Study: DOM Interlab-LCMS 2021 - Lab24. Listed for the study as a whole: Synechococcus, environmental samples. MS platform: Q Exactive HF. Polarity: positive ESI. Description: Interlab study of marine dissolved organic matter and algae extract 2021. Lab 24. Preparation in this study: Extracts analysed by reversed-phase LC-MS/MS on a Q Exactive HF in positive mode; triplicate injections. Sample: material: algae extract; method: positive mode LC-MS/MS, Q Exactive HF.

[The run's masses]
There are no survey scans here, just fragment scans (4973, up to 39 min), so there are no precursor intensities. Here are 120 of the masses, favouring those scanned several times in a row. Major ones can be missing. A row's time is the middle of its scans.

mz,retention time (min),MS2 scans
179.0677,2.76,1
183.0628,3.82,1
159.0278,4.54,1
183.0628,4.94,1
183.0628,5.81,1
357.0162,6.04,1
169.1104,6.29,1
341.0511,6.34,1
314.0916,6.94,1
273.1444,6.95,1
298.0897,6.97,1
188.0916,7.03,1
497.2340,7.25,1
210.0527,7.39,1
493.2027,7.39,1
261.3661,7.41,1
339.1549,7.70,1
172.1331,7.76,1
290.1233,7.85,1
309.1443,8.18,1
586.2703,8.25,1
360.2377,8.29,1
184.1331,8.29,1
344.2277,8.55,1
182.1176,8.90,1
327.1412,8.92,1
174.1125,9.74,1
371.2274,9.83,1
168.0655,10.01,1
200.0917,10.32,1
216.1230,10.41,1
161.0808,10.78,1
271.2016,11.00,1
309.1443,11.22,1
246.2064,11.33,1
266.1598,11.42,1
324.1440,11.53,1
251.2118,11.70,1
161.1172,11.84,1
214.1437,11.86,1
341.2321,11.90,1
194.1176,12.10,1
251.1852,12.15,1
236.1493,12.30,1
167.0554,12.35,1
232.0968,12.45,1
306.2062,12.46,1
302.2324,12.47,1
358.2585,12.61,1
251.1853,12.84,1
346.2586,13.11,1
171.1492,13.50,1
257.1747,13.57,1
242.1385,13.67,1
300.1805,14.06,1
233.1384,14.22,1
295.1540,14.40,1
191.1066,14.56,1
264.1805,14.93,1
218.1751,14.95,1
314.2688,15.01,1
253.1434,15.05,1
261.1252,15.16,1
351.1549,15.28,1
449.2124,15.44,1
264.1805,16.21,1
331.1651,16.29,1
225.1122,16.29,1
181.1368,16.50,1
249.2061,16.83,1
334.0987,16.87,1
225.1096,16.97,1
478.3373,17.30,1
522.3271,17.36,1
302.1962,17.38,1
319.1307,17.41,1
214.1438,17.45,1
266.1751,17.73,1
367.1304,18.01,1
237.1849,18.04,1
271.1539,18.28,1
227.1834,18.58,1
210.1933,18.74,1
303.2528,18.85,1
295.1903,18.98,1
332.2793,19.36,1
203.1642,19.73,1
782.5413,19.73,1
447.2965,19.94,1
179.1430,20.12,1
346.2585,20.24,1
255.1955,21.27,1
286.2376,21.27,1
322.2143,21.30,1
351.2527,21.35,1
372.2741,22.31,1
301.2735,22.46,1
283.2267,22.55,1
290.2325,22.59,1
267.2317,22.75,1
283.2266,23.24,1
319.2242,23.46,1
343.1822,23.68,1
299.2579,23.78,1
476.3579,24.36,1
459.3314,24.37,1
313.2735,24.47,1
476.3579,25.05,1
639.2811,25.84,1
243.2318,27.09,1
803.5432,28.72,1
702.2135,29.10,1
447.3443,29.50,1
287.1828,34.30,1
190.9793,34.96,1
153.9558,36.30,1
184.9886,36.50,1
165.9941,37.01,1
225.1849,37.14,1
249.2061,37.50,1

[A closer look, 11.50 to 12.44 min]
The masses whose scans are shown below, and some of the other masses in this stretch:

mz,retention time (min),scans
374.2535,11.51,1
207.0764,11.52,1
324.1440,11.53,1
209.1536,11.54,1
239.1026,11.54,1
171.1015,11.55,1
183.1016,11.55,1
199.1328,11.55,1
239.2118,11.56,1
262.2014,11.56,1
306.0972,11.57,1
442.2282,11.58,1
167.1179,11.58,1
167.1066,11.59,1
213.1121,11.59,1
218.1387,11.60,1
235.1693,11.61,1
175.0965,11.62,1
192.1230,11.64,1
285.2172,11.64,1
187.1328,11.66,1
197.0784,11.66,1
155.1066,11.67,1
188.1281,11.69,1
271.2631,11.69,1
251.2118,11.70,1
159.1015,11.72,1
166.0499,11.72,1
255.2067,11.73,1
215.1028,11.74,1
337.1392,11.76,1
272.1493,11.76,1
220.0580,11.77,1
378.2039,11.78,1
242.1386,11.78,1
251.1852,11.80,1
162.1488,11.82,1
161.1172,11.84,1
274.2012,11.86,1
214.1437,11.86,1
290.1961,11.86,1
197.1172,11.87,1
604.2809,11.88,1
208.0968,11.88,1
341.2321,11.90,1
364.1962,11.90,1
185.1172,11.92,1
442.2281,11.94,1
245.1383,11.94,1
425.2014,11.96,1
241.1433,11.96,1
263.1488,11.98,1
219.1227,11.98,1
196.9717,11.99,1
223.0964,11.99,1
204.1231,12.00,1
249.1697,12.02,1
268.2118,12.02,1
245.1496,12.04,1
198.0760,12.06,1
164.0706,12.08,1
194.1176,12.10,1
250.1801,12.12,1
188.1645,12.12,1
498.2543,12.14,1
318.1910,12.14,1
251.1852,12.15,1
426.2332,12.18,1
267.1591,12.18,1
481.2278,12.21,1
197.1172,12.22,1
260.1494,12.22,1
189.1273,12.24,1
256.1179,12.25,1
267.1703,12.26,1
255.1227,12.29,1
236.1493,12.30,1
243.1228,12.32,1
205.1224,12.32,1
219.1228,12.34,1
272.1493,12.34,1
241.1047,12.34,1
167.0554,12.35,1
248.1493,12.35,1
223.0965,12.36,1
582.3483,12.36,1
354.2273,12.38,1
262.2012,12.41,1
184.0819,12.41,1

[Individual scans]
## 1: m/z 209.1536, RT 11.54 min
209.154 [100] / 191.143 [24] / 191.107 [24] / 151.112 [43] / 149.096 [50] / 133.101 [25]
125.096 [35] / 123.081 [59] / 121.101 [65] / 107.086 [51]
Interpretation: Ion formula C13H21O2+; adduct and structure open.
Peak formulas, by exact mass: m/z 209.154 C13H21O2+ precursor; m/z 191.143 C13H19O+ (loss of H2O); m/z 151.112 C10H15O+ (loss of C3H6O); m/z 149.096 C10H13O+ (loss of C3H8O); m/z 133.101 C10H13+ (loss of C3H8O2); m/z 125.096 C8H13O+ (loss of C5H8O); m/z 123.081 C8H11O+ (loss of C5H10O); m/z 107.086 C8H11+ (loss of C5H10O2)

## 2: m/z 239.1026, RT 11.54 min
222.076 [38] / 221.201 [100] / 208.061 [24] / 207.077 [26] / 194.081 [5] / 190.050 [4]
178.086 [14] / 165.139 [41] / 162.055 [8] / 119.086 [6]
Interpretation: Best ion formula, uncertain: C11H15N2O4+.

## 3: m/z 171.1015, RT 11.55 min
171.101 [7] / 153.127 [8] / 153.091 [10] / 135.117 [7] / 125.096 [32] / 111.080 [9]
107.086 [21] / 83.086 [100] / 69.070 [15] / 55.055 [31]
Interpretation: Ion formula C9H15O3+; adduct and structure open.
Peak formulas, by exact mass: m/z 171.101 C9H15O3+ precursor; m/z 153.091 C9H13O2+ (loss of H2O); m/z 125.096 C8H13O+ (loss of CH2O2); m/z 111.080 C7H11O+ (loss of C2H4O2); m/z 107.086 C8H11+ (loss of CH2O2 + H2O); m/z 83.086 C6H11+ (loss of C3H4O3); m/z 69.070 C5H9+ (loss of C4H6O3); m/z 55.055 C4H7+ (loss of C5H8O3)

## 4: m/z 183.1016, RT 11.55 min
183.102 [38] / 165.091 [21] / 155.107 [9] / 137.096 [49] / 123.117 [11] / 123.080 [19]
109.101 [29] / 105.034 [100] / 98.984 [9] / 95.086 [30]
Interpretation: Ion formula C10H15O3+; adduct and structure open.
Peak formulas, by exact mass: m/z 183.102 C10H15O3+ precursor; m/z 165.091 C10H13O2+ (loss of H2O); m/z 155.107 C9H15O2+ (loss of CO); m/z 137.096 C9H13O+ (loss of CH2O2); m/z 123.080 C8H11O+ (loss of C2H4O2); m/z 109.101 C8H13+ (loss of C2H2O3); m/z 105.034 C7H5O+; m/z 95.086 C7H11+ (loss of C3H4O3)

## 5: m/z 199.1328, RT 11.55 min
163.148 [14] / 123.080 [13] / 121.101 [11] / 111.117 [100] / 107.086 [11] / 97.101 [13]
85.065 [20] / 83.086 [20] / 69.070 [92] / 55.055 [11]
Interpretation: Ion formula C11H19O3+; adduct and structure open.
Peak formulas, by exact mass: m/z 123.080 C8H11O+ (loss of C3H8O2); m/z 111.117 C8H15+ (loss of C3H4O3); m/z 107.086 C8H11+ (loss of C3H8O3); m/z 97.101 C7H13+ (loss of C4H6O3); m/z 85.065 C5H9O+ (loss of C6H10O2); m/z 83.086 C6H11+ (loss of C5H8O3); m/z 69.070 C5H9+ (loss of C6H10O3); m/z 55.055 C4H7+ (loss of C7H12O3)

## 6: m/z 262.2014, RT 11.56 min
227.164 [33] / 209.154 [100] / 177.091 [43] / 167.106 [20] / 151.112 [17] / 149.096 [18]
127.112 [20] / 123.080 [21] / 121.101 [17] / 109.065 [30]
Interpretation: C13H28NO4+; most likely C13H24O4 as [M+NH4]+. No structure assigned.
Peak formulas, by exact mass: m/z 227.164 C13H23O3+ (loss of H2O + NH3); m/z 209.154 C13H21O2+ (loss of 2 H2O + NH3); m/z 167.106 C10H15O2+; m/z 151.112 C10H15O+; m/z 149.096 C10H13O+; m/z 127.112 C8H15O+ (loss of C5H13NO3); m/z 123.080 C8H11O+; m/z 109.065 C7H9O+

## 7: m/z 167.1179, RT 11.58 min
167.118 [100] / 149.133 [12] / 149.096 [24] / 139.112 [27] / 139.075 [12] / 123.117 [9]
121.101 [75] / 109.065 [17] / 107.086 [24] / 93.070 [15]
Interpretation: Best ion formula, uncertain: C9H15N2O+.

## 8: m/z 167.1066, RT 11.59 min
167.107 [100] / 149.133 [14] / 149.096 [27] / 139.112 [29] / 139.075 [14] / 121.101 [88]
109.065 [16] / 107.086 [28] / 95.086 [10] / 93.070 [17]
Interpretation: Ion formula C10H15O2+; adduct and structure open. May be an in-source fragment.
Peak formulas, by exact mass: m/z 167.107 C10H15O2+ precursor; m/z 149.096 C10H13O+ (loss of H2O); m/z 139.112 C9H15O+ (loss of CO); m/z 139.075 C8H11O2+ (loss of C2H4); m/z 109.065 C7H9O+ (loss of C3H6O); m/z 107.086 C8H11+ (loss of C2H4O2); m/z 95.086 C7H11+ (loss of C3H4O2); m/z 93.070 C7H9+ (loss of C3H6O2)

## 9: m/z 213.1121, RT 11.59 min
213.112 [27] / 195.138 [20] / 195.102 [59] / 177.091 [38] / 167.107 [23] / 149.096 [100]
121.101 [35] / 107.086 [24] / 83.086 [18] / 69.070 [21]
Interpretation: C11H17O4+; most likely C11H16O4 as [M+H]+. No structure assigned.
Peak formulas, by exact mass: m/z 213.112 C11H17O4+ precursor; m/z 195.102 C11H15O3+ (loss of H2O); m/z 177.091 C11H13O2+ (loss of 2 H2O); m/z 167.107 C10H15O2+ (loss of CH2O2); m/z 149.096 C10H13O+ (loss of CH2O2 + H2O); m/z 107.086 C8H11+ (loss of C3H6O4); m/z 83.086 C6H11+ (loss of C5H6O4); m/z 69.070 C5H9+ (loss of C6H8O4)

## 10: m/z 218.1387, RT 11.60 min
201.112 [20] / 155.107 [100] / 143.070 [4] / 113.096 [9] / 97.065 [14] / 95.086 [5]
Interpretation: Ion formula C10H20NO4+; adduct and structure open.
Peak formulas, by exact mass: m/z 201.112 C10H17O4+ (loss of NH3); m/z 155.107 C9H15O2+ (loss of CH5NO2); m/z 143.070 C7H11O3+ (loss of C3H9NO); m/z 113.096 C7H13O+ (loss of C3H7NO3); m/z 97.065 C6H9O+ (loss of C4H11NO3); m/z 95.086 C7H11+ (loss of C3H9NO4)

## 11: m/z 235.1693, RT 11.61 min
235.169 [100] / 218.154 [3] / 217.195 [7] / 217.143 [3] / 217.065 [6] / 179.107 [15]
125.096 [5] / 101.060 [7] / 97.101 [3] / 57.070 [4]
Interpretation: C15H23O2+; most likely C15H22O2 as [M+H]+. No structure assigned.
Peak formulas, by exact mass: m/z 235.169 C15H23O2+ precursor; m/z 179.107 C11H15O2+ (loss of C4H8); m/z 125.096 C8H13O+ (loss of C7H10O); m/z 101.060 C5H9O2+ (loss of C10H14); m/z 97.101 C7H13+ (loss of C8H10O2); m/z 57.070 C4H9+ (loss of C11H14O2)

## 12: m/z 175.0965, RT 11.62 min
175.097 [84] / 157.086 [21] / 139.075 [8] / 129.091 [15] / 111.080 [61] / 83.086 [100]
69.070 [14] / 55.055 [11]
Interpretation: Ion formula C8H15O4+; adduct and structure open. Class: Fatty Acyls.
Peak formulas, by exact mass: m/z 175.097 C8H15O4+ precursor; m/z 157.086 C8H13O3+ (loss of H2O); m/z 139.075 C8H11O2+ (loss of 2 H2O); m/z 129.091 C7H13O2+ (loss of CH2O2); m/z 111.080 C7H11O+ (loss of CH2O2 + H2O); m/z 83.086 C6H11+ (loss of C2H4O4); m/z 69.070 C5H9+ (loss of C3H6O4); m/z 55.055 C4H7+ (loss of C4H8O4)

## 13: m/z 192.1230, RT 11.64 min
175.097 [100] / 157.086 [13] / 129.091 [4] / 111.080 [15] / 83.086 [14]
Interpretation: Ion formula C8H18NO4+; adduct and structure open.
Peak formulas, by exact mass: m/z 175.097 C8H15O4+ (loss of NH3); m/z 157.086 C8H13O3+ (loss of H2O + NH3); m/z 129.091 C7H13O2+ (loss of CH5NO2); m/z 111.080 C7H11O+; m/z 83.086 C6H11+ (loss of C2H7NO4)

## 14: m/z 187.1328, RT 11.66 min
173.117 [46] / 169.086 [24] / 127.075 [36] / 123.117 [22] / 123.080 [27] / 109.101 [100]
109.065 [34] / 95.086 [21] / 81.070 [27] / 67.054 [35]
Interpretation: Ion formula C10H19O3+; adduct and structure open.
Peak formulas, by exact mass: m/z 173.117 C9H17O3+ (loss of CH2); m/z 127.075 C7H11O2+ (loss of C3H8O); m/z 123.117 C9H15+ (loss of CH2O2 + H2O); m/z 123.080 C8H11O+; m/z 109.101 C8H13+ (loss of C2H6O3); m/z 109.065 C7H9O+; m/z 95.086 C7H11+ (loss of C3H8O3); m/z 81.070 C6H9+ (loss of C4H10O3); m/z 67.054 C5H7+ (loss of C5H12O3)

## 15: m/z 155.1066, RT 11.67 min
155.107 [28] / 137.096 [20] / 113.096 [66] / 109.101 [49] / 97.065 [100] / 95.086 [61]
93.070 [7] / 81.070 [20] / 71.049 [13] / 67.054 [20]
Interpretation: C9H15O2+; most likely C9H14O2 as [M+H]+. No structure assigned.
Peak formulas, by exact mass: m/z 155.107 C9H15O2+ precursor; m/z 137.096 C9H13O+ (loss of H2O); m/z 113.096 C7H13O+ (loss of C2H2O); m/z 109.101 C8H13+ (loss of CH2O2); m/z 97.065 C6H9O+ (loss of C3H6O); m/z 95.086 C7H11+ (loss of C2H4O2); m/z 93.070 C7H9+ (loss of C2H6O2); m/z 81.070 C6H9+ (loss of C3H6O2); m/z 71.049 C4H7O+ (loss of C5H8O); m/z 67.054 C5H7+ (loss of C4H8O2)

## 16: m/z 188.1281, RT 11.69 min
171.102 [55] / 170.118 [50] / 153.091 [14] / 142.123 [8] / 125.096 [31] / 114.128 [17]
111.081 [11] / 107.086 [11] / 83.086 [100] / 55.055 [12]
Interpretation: Ion formula C9H18NO3+; adduct and structure open.
Peak formulas, by exact mass: m/z 171.102 C9H15O3+ (loss of NH3); m/z 170.118 C9H16NO2+ (loss of H2O); m/z 153.091 C9H13O2+ (loss of H2O + NH3); m/z 125.096 C8H13O+ (loss of CH5NO2); m/z 111.081 C7H11O+ (loss of C2H7NO2); m/z 107.086 C8H11+; m/z 83.086 C6H11+ (loss of C3H7NO3); m/z 55.055 C4H7+ (loss of C5H11NO3)

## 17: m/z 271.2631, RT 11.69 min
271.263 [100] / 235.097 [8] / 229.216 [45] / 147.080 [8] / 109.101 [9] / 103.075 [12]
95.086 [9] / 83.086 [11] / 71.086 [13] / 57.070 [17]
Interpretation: C17H35O2+; most likely C17H34O2 as [M+H]+. No structure assigned. Class: Fatty Acyls.
Candidates for C17H34O2 [M+H]+, with the chance of each: Isopropyl myristate, CCCCCCCCCCCCCC(=O)OC(C)C 0.19; Propyl tetradecanoate, CCCCCCCCCCCCCC(=O)OCCC 0.06; other 0.75
Peak formulas, by exact mass: m/z 271.263 C17H35O2+ precursor; m/z 229.216 C14H29O2+ (loss of C3H6); m/z 109.101 C8H13+; m/z 103.075 C5H11O2+ (loss of C12H24); m/z 95.086 C7H11+; m/z 83.086 C6H11+ (loss of C11H24O2); m/z 71.086 C5H11+; m/z 57.070 C4H9+

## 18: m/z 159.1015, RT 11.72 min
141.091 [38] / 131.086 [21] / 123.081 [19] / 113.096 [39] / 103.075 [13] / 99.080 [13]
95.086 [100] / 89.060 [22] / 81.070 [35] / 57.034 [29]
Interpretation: C8H15O3+; most likely C8H14O3 as [M+H]+. No structure assigned.
Peak formulas, by exact mass: m/z 141.091 C8H13O2+ (loss of H2O); m/z 123.081 C8H11O+ (loss of 2 H2O); m/z 113.096 C7H13O+ (loss of CH2O2); m/z 103.075 C5H11O2+ (loss of C3H4O); m/z 99.080 C6H11O+ (loss of C2H4O2); m/z 95.086 C7H11+ (loss of CH2O2 + H2O); m/z 89.060 C4H9O2+ (loss of C4H6O); m/z 81.070 C6H9+ (loss of C2H6O3); m/z 57.034 C3H5O+ (loss of C5H10O2)

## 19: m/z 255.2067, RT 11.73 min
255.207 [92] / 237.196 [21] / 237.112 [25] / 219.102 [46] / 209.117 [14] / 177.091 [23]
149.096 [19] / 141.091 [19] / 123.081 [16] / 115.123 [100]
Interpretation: Best ion formula, uncertain: C14H27N2O2+.
Peak formulas, by exact mass: m/z 255.207 C14H27N2O2+ precursor; m/z 237.196 C14H25N2O+ (loss of H2O); m/z 141.091 C8H13O2+ (loss of C6H14N2); m/z 123.081 C8H11O+ (loss of C6H16N2O); m/z 115.123 C6H15N2+ (loss of C8H12O2)

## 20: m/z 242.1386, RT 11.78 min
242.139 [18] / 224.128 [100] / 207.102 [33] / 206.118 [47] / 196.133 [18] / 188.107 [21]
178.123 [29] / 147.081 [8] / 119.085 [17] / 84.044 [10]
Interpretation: C12H20NO4+; most likely C12H19NO4 as [M+H]+. No structure assigned.
Peak formulas, by exact mass: m/z 242.139 C12H20NO4+ precursor; m/z 224.128 C12H18NO3+ (loss of H2O); m/z 207.102 C12H15O3+ (loss of H2O + NH3); m/z 206.118 C12H16NO2+ (loss of 2 H2O); m/z 196.133 C11H18NO2+ (loss of CH2O2); m/z 188.107 C12H14NO+ (loss of 3 H2O); m/z 178.123 C11H16NO+ (loss of CH2O2 + H2O); m/z 147.081 C10H11O+; m/z 119.085 C9H11+ (loss of C3H9NO4); m/z 84.044 C4H6NO+ (loss of C8H14O3)

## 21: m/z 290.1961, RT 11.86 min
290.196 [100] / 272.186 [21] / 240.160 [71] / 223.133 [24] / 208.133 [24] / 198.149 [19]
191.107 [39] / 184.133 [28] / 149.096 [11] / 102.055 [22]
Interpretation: C14H28NO5+; most likely C14H27NO5 as [M+H]+. No structure assigned.
Peak formulas, by exact mass: m/z 290.196 C14H28NO5+ precursor; m/z 272.186 C14H26NO4+ (loss of H2O); m/z 240.160 C13H22NO3+; m/z 223.133 C13H19O3+; m/z 208.133 C12H18NO2+; m/z 198.149 C11H20NO2+ (loss of C3H8O3); m/z 191.107 C12H15O2+; m/z 184.133 C10H18NO2+ (loss of C4H10O3); m/z 149.096 C10H13O+; m/z 102.055 C4H8NO2+ (loss of C10H20O3)

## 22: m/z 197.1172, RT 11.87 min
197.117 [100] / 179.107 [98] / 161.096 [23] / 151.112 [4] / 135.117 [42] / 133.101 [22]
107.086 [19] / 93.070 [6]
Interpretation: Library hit: Loliolide; C11H16O3; [M+H]+; CC1(C)CC(O)CC2(C)OC(=O)C=C12. Stereochemistry is not determined. (Benzofurans).
Peak formulas, by exact mass: m/z 197.117 C11H17O3+ precursor; m/z 179.107 C11H15O2+ (loss of H2O); m/z 161.096 C11H13O+ (loss of 2 H2O); m/z 151.112 C10H15O+ (loss of CH2O2); m/z 135.117 C10H15+ (loss of CH2O3); m/z 133.101 C10H13+ (loss of CH2O2 + H2O); m/z 107.086 C8H11+ (loss of C3H6O3); m/z 93.070 C7H9+ (loss of C4H8O3)

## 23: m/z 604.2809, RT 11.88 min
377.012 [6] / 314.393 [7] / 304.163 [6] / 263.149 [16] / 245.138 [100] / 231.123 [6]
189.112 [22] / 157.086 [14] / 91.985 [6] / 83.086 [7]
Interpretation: Best ion formula, uncertain: C24H46NO16+.
Peak formulas, by exact mass: m/z 263.149 C12H23O6+; m/z 245.138 C12H21O5+; m/z 231.123 C11H19O5+; m/z 189.112 C9H17O4+; m/z 157.086 C8H13O3+; m/z 83.086 C6H11+

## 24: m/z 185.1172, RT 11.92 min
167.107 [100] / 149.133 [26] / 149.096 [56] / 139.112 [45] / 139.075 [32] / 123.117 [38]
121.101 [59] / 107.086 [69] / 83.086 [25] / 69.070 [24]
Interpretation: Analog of Loliolide (CC1(C)CC(O)CC2(C)OC(=O)C=C12); mass difference -12.0000, -C. Ion C10H17O3+, neutral C10H16O3. The scaffold is a hypothesis.
Peak formulas, by exact mass: m/z 167.107 C10H15O2+ (loss of H2O); m/z 149.096 C10H13O+ (loss of 2 H2O); m/z 139.112 C9H15O+ (loss of CH2O2); m/z 139.075 C8H11O2+ (loss of C2H6O); m/z 123.117 C9H15+ (loss of CH2O3); m/z 107.086 C8H11+ (loss of C2H6O3); m/z 83.086 C6H11+ (loss of C4H6O3); m/z 69.070 C5H9+ (loss of C5H8O3)

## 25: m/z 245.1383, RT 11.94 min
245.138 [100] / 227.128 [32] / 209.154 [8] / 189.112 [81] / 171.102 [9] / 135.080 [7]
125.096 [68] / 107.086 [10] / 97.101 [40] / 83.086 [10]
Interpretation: Ion formula C12H21O5+; adduct and structure open.
Peak formulas, by exact mass: m/z 245.138 C12H21O5+ precursor; m/z 227.128 C12H19O4+ (loss of H2O); m/z 189.112 C9H17O4+ (loss of C3H4O); m/z 171.102 C9H15O3+ (loss of C3H6O2); m/z 135.080 C9H11O+; m/z 125.096 C8H13O+ (loss of C4H8O4); m/z 107.086 C8H11+ (loss of C4H10O5); m/z 97.101 C7H13+ (loss of C5H8O5); m/z 83.086 C6H11+ (loss of C6H10O5)

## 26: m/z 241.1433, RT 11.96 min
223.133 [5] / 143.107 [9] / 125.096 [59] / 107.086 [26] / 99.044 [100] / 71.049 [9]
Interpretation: C13H21O4+; most likely C13H20O4 as [M+H]+. No structure assigned.
Candidates for C13H20O4 [M+H]+, with the chance of each: 6,6-dimethylundecane-2,5,7,10-tetrone, CC(=O)CCC(=O)C(C)(C)C(=O)CCC(C)=O (in silico) 0.13; tridecane-2,5,9,12-tetrone, CC(=O)CCC(=O)CCCC(=O)CCC(C)=O 0.08; CC12CCC3(OO1)C(C)(C)CCC(=O)C3(C)O2 0.03; other 0.76
Peak formulas, by exact mass: m/z 223.133 C13H19O3+ (loss of H2O); m/z 143.107 C8H15O2+ (loss of C5H6O2); m/z 125.096 C8H13O+ (loss of C5H8O3); m/z 107.086 C8H11+ (loss of C5H10O4); m/z 99.044 C5H7O2+ (loss of C8H14O2); m/z 71.049 C4H7O+ (loss of C9H14O3)

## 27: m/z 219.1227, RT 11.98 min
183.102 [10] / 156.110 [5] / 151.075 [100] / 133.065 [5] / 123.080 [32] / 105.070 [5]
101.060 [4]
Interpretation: C10H19O5+; most likely C10H18O5 as [M+H]+. No structure assigned.
Peak formulas, by exact mass: m/z 183.102 C10H15O3+ (loss of 2 H2O); m/z 151.075 C9H11O2+; m/z 133.065 C9H9O+; m/z 123.080 C8H11O+; m/z 105.070 C8H9+; m/z 101.060 C5H9O2+ (loss of C5H10O3)

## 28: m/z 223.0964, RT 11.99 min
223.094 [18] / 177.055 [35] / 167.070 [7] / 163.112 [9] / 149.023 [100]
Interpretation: Ion formula C12H15O4+; adduct and structure open.
Peak formulas, by exact mass: m/z 223.094 C12H15O4+ precursor; m/z 177.055 C10H9O3+ (loss of C2H6O); m/z 167.070 C9H11O3+ (loss of C3H4O); m/z 149.023 C8H5O3+ (loss of C4H10O)

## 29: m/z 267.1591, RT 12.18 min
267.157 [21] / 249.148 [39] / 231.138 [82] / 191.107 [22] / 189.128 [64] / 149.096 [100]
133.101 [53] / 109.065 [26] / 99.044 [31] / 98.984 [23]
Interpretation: Ion formula C15H23O4+; adduct and structure open.
Peak formulas, by exact mass: m/z 267.157 C15H23O4+ precursor; m/z 249.148 C15H21O3+ (loss of H2O); m/z 231.138 C15H19O2+ (loss of 2 H2O); m/z 191.107 C12H15O2+ (loss of C3H8O2); m/z 189.128 C13H17O+ (loss of C2H6O3); m/z 149.096 C10H13O+ (loss of C5H10O3); m/z 133.101 C10H13+ (loss of C5H10O4); m/z 109.065 C7H9O+ (loss of C8H14O3); m/z 99.044 C5H7O2+ (loss of C10H16O2)

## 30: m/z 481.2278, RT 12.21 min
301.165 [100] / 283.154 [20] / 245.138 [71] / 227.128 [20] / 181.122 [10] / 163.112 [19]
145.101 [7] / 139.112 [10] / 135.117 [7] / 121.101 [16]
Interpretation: C21H37O12+; most likely C21H36O12 as [M+H]+. No structure assigned.
Peak formulas, by exact mass: m/z 301.165 C15H25O6+ (loss of C6H12O6); m/z 283.154 C15H23O5+ (loss of C6H14O7); m/z 245.138 C12H21O5+; m/z 227.128 C12H19O4+; m/z 181.122 C11H17O2+; m/z 163.112 C11H15O+; m/z 145.101 C11H13+; m/z 139.112 C9H15O+; m/z 135.117 C10H15+

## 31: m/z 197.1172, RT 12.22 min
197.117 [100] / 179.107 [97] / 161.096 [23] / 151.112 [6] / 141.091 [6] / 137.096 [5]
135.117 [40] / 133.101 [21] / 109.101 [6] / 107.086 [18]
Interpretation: Neutral formula C11H16O3 ([M+H]+); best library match Loliolide, SMILES CC1(C)CC(O)CC2(C)OC(=O)C=C12.
Peak formulas, by exact mass: m/z 197.117 C11H17O3+ precursor; m/z 179.107 C11H15O2+ (loss of H2O); m/z 161.096 C11H13O+ (loss of 2 H2O); m/z 151.112 C10H15O+ (loss of CH2O2); m/z 137.096 C9H13O+ (loss of C2H4O2); m/z 135.117 C10H15+ (loss of CH2O3); m/z 133.101 C10H13+ (loss of CH2O2 + H2O); m/z 109.101 C8H13+ (loss of C3H4O3); m/z 107.086 C8H11+ (loss of C3H6O3)

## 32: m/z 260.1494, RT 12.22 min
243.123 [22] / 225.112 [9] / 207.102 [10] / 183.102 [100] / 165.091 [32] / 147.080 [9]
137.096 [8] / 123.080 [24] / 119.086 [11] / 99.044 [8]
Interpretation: Ion formula C12H22NO5+; adduct and structure open.
Peak formulas, by exact mass: m/z 243.123 C12H19O5+ (loss of NH3); m/z 225.112 C12H17O4+ (loss of H2O + NH3); m/z 207.102 C12H15O3+ (loss of 2 H2O + NH3); m/z 183.102 C10H15O3+ (loss of C2H7NO2); m/z 165.091 C10H13O2+; m/z 147.080 C10H11O+; m/z 137.096 C9H13O+ (loss of C3H9NO4); m/z 123.080 C8H11O+ (loss of C4H11NO4); m/z 119.086 C9H11+; m/z 99.044 C5H7O2+ (loss of C7H15NO3)

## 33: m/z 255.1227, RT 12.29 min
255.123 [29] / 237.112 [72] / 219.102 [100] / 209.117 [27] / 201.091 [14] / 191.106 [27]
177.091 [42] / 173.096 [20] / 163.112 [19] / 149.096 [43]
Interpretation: Ion formula C13H19O5+; adduct and structure open.
Peak formulas, by exact mass: m/z 255.123 C13H19O5+ precursor; m/z 237.112 C13H17O4+ (loss of H2O); m/z 219.102 C13H15O3+ (loss of 2 H2O); m/z 209.117 C12H17O3+ (loss of CH2O2); m/z 201.091 C13H13O2+ (loss of 3 H2O); m/z 191.106 C12H15O2+ (loss of CH2O2 + H2O); m/z 177.091 C11H13O2+ (loss of C2H6O3); m/z 173.096 C12H13O+; m/z 163.112 C11H15O+ (loss of C2H4O4); m/z 149.096 C10H13O+ (loss of C3H6O4)

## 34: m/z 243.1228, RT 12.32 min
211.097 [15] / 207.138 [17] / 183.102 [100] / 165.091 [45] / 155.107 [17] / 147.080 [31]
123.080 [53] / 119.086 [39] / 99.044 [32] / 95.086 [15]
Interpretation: C12H19O5+; most likely C12H18O5 as [M+H]+. No structure assigned.
Peak formulas, by exact mass: m/z 211.097 C11H15O4+ (loss of CH4O); m/z 183.102 C10H15O3+ (loss of C2H4O2); m/z 165.091 C10H13O2+ (loss of C2H6O3); m/z 155.107 C9H15O2+ (loss of C3H4O3); m/z 147.080 C10H11O+; m/z 123.080 C8H11O+ (loss of C4H8O4); m/z 119.086 C9H11+ (loss of C3H8O5); m/z 99.044 C5H7O2+ (loss of C7H12O3); m/z 95.086 C7H11+ (loss of C5H8O5)

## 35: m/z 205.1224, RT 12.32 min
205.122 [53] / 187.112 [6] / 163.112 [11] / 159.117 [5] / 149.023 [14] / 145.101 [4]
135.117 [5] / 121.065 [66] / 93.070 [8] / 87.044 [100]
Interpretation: Ion formula C13H17O2+; adduct and structure open.
Peak formulas, by exact mass: m/z 205.122 C13H17O2+ precursor; m/z 187.112 C13H15O+ (loss of H2O); m/z 163.112 C11H15O+ (loss of C2H2O); m/z 159.117 C12H15+ (loss of CH2O2); m/z 145.101 C11H13+ (loss of C2H4O2); m/z 135.117 C10H15+ (loss of C3H2O2); m/z 121.065 C8H9O+ (loss of C5H8O); m/z 93.070 C7H9+ (loss of C6H8O2); m/z 87.044 C4H7O2+ (loss of C9H10)

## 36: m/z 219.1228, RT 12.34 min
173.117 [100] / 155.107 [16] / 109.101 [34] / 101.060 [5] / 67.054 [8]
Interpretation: C10H19O5+; most likely C10H18O5 as [M+H]+. No structure assigned.
Candidates for C10H18O5 [M+H]+, with the chance of each: 2-Hydroxydecanedioic acid, O=C(O)CCCCCCCC(O)C(=O)O 0.44; other 0.56
Peak formulas, by exact mass: m/z 173.117 C9H17O3+ (loss of CH2O2); m/z 155.107 C9H15O2+ (loss of CH2O2 + H2O); m/z 109.101 C8H13+ (loss of C2H6O5); m/z 101.060 C5H9O2+ (loss of C5H10O3); m/z 67.054 C5H7+ (loss of C5H12O5)

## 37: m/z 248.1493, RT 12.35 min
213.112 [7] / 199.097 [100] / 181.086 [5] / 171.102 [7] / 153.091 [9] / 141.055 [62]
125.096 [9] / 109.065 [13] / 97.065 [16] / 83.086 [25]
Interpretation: C11H22NO5+; most likely C11H18O5 as [M+NH4]+. No structure assigned.
Peak formulas, by exact mass: m/z 213.112 C11H17O4+ (loss of H2O + NH3); m/z 199.097 C10H15O4+; m/z 181.086 C10H13O3+; m/z 171.102 C9H15O3+ (loss of C2H7NO2); m/z 153.091 C9H13O2+; m/z 125.096 C8H13O+ (loss of C3H9NO4); m/z 109.065 C7H9O+; m/z 97.065 C6H9O+ (loss of C5H13NO4); m/z 83.086 C6H11+ (loss of C5H11NO5)

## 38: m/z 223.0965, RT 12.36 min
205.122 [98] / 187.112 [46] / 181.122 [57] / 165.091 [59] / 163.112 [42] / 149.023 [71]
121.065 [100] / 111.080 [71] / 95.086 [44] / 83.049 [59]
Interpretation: C12H15O4+; most likely C12H14O4 as [M+H]+. No structure assigned.
Peak formulas, by exact mass: m/z 165.091 C10H13O2+ (loss of C2H2O2); m/z 149.023 C8H5O3+ (loss of C4H10O); m/z 121.065 C8H9O+ (loss of C4H6O3); m/z 111.080 C7H11O+ (loss of C5H4O3); m/z 95.086 C7H11+ (loss of C5H4O4); m/z 83.049 C5H7O+ (loss of C7H8O3)

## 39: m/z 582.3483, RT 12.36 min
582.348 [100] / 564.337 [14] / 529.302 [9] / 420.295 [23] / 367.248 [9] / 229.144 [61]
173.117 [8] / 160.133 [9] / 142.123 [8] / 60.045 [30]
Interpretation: Neutral losses: H2O to 564.337, C6H10O5 to 420.295. Low-mass fragments fit 173.117 C9H17O3+, 160.133 C8H18NO2+, 142.123 C8H16NO+, 60.045 C2H6NO+.

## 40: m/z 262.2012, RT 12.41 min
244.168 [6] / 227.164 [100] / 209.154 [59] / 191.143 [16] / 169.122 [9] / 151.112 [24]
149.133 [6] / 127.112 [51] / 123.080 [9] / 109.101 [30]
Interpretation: C13H28NO4+; most likely C13H24O4 as [M+NH4]+. No structure assigned.
Candidates for C13H24O4 [M+NH4]+, with the chance of each: CC(=O)CCC(O)C1(C)CCC(C(C)(C)O)O1 0.11; other 0.89
Peak formulas, by exact mass: m/z 227.164 C13H23O3+ (loss of H2O + NH3); m/z 209.154 C13H21O2+ (loss of 2 H2O + NH3); m/z 191.143 C13H19O+; m/z 169.122 C10H17O2+; m/z 151.112 C10H15O+; m/z 149.133 C11H17+; m/z 127.112 C8H15O+ (loss of C5H13NO3); m/z 123.080 C8H11O+; m/z 109.101 C8H13+

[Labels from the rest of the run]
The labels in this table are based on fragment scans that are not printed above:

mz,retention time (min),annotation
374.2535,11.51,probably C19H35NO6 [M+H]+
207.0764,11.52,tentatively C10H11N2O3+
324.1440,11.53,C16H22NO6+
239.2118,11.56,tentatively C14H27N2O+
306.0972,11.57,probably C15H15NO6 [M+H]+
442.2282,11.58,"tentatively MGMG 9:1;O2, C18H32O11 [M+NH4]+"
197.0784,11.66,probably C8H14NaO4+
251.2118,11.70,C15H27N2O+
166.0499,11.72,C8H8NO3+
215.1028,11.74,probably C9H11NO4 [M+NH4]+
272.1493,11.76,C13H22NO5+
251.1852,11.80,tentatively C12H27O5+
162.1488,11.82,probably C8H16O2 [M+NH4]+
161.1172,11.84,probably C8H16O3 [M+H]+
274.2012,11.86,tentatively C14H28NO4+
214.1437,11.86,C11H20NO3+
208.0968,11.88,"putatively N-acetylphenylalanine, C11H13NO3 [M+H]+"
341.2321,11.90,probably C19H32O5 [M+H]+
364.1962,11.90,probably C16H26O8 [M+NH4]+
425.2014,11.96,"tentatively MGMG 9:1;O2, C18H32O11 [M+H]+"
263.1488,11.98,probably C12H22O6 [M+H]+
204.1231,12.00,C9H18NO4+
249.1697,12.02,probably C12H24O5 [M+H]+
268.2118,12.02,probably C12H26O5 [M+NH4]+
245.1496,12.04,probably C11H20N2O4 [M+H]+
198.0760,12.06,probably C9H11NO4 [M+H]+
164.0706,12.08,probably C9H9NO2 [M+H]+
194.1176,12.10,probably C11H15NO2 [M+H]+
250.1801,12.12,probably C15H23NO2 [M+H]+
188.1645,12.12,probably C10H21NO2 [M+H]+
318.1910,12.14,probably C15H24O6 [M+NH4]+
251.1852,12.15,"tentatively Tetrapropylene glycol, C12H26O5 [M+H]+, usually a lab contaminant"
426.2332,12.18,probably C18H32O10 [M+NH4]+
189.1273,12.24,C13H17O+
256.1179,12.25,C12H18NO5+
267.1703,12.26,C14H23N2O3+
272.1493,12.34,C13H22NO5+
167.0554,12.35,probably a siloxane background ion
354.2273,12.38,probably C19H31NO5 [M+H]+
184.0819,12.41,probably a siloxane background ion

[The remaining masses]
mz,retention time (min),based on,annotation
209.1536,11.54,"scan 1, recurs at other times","C13H21O2+ (perhaps background, or a peak's tail)"
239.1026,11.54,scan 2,tentatively C11H15N2O4+
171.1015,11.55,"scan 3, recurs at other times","C9H15O3+ (perhaps background, or a peak's tail)"
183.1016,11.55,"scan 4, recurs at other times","C10H15O3+ (perhaps background, or a peak's tail)"
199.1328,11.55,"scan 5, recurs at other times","C11H19O3+ (perhaps background, or a peak's tail)"
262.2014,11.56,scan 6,probably C13H24O4 [M+NH4]+
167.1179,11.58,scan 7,tentatively C9H15N2O+
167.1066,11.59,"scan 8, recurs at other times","C10H15O2+ (perhaps background, or a peak's tail)"
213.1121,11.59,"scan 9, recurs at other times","probably C11H16O4 [M+H]+ (perhaps background, or a peak's tail)"
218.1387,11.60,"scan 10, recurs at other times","C10H20NO4+ (perhaps background, or a peak's tail)"
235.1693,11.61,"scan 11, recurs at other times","probably C15H22O2 [M+H]+ (perhaps background, or a peak's tail)"
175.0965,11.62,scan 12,C8H15O4+
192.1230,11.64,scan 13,C8H18NO4+
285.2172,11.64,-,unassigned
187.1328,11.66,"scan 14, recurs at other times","C10H19O3+ (perhaps background, or a peak's tail)"
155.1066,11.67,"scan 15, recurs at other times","probably C9H14O2 [M+H]+ (perhaps background, or a peak's tail)"
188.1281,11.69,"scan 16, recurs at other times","C9H18NO3+ (perhaps background, or a peak's tail)"
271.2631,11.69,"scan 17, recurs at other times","probably C17H34O2 [M+H]+ (perhaps background, or a peak's tail)"
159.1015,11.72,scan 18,probably C8H14O3 [M+H]+
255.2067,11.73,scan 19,tentatively C14H27N2O2+
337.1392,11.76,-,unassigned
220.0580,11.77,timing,probably [M+Na]+ of the molecule that gives 215.1028 (C9H11NO4)
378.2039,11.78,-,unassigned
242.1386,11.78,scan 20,probably C12H19NO4 [M+H]+
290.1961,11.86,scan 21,probably C14H27NO5 [M+H]+
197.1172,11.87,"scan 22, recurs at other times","putatively Loliolide, C11H16O3 [M+H]+ (perhaps background, or a peak's tail)"
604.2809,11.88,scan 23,tentatively C24H46NO16+
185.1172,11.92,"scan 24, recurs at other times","C10H17O3+ (perhaps background, or a peak's tail)"
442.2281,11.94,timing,probably [M+NH4]+ of the molecule that gives 425.2014 (tentatively MGMG 9:1;O2)
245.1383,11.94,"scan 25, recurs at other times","C12H21O5+ (perhaps background, or a peak's tail)"
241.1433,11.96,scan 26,probably C13H20O4 [M+H]+
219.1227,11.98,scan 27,probably C10H18O5 [M+H]+
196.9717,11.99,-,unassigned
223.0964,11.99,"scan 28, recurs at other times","C12H15O4+ (perhaps background, or a peak's tail)"
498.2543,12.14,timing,probably [M+NH4]+ of the molecule that gives 481.2278 (C21H36O12)
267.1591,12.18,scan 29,C15H23O4+
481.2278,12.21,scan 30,probably C21H36O12 [M+H]+
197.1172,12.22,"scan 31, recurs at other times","putatively Loliolide, C11H16O3 [M+H]+ (perhaps background, or a peak's tail)"
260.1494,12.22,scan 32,C12H22NO5+
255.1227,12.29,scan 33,C13H19O5+
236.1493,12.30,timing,probably [M+NH4]+ of the molecule that gives 219.1228 (C10H18O5)
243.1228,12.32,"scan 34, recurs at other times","probably C12H18O5 [M+H]+ (perhaps background, or a peak's tail)"
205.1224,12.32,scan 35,C13H17O2+
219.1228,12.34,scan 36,probably C10H18O5 [M+H]+
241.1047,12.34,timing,probably [M+Na]+ of the molecule that gives 219.1228 (C10H18O5)
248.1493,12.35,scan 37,probably C11H18O5 [M+NH4]+
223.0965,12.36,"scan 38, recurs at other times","probably C12H14O4 [M+H]+ (perhaps background, or a peak's tail)"
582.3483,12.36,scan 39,unassigned
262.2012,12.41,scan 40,probably C13H24O4 [M+NH4]+

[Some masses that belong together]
- At 11.74 min, 2 masses probably come from one molecule, C9H11NO4: 215.1028 [M+NH4]+ and 220.0580 [M+Na]+.
- At 11.96 min, 2 masses probably come from one molecule, tentatively MGMG 9:1;O2 (C18H32O11): 425.2014 [M+H]+ and 442.2281 [M+NH4]+.
- At 12.21 min, 2 masses probably come from one molecule, C21H36O12: 481.2278 [M+H]+ and 498.2543 [M+NH4]+.
- At 12.34 min, 3 masses probably come from one molecule, C10H18O5: 219.1228 [M+H]+, 241.1047 [M+Na]+ and 236.1493 [M+NH4]+.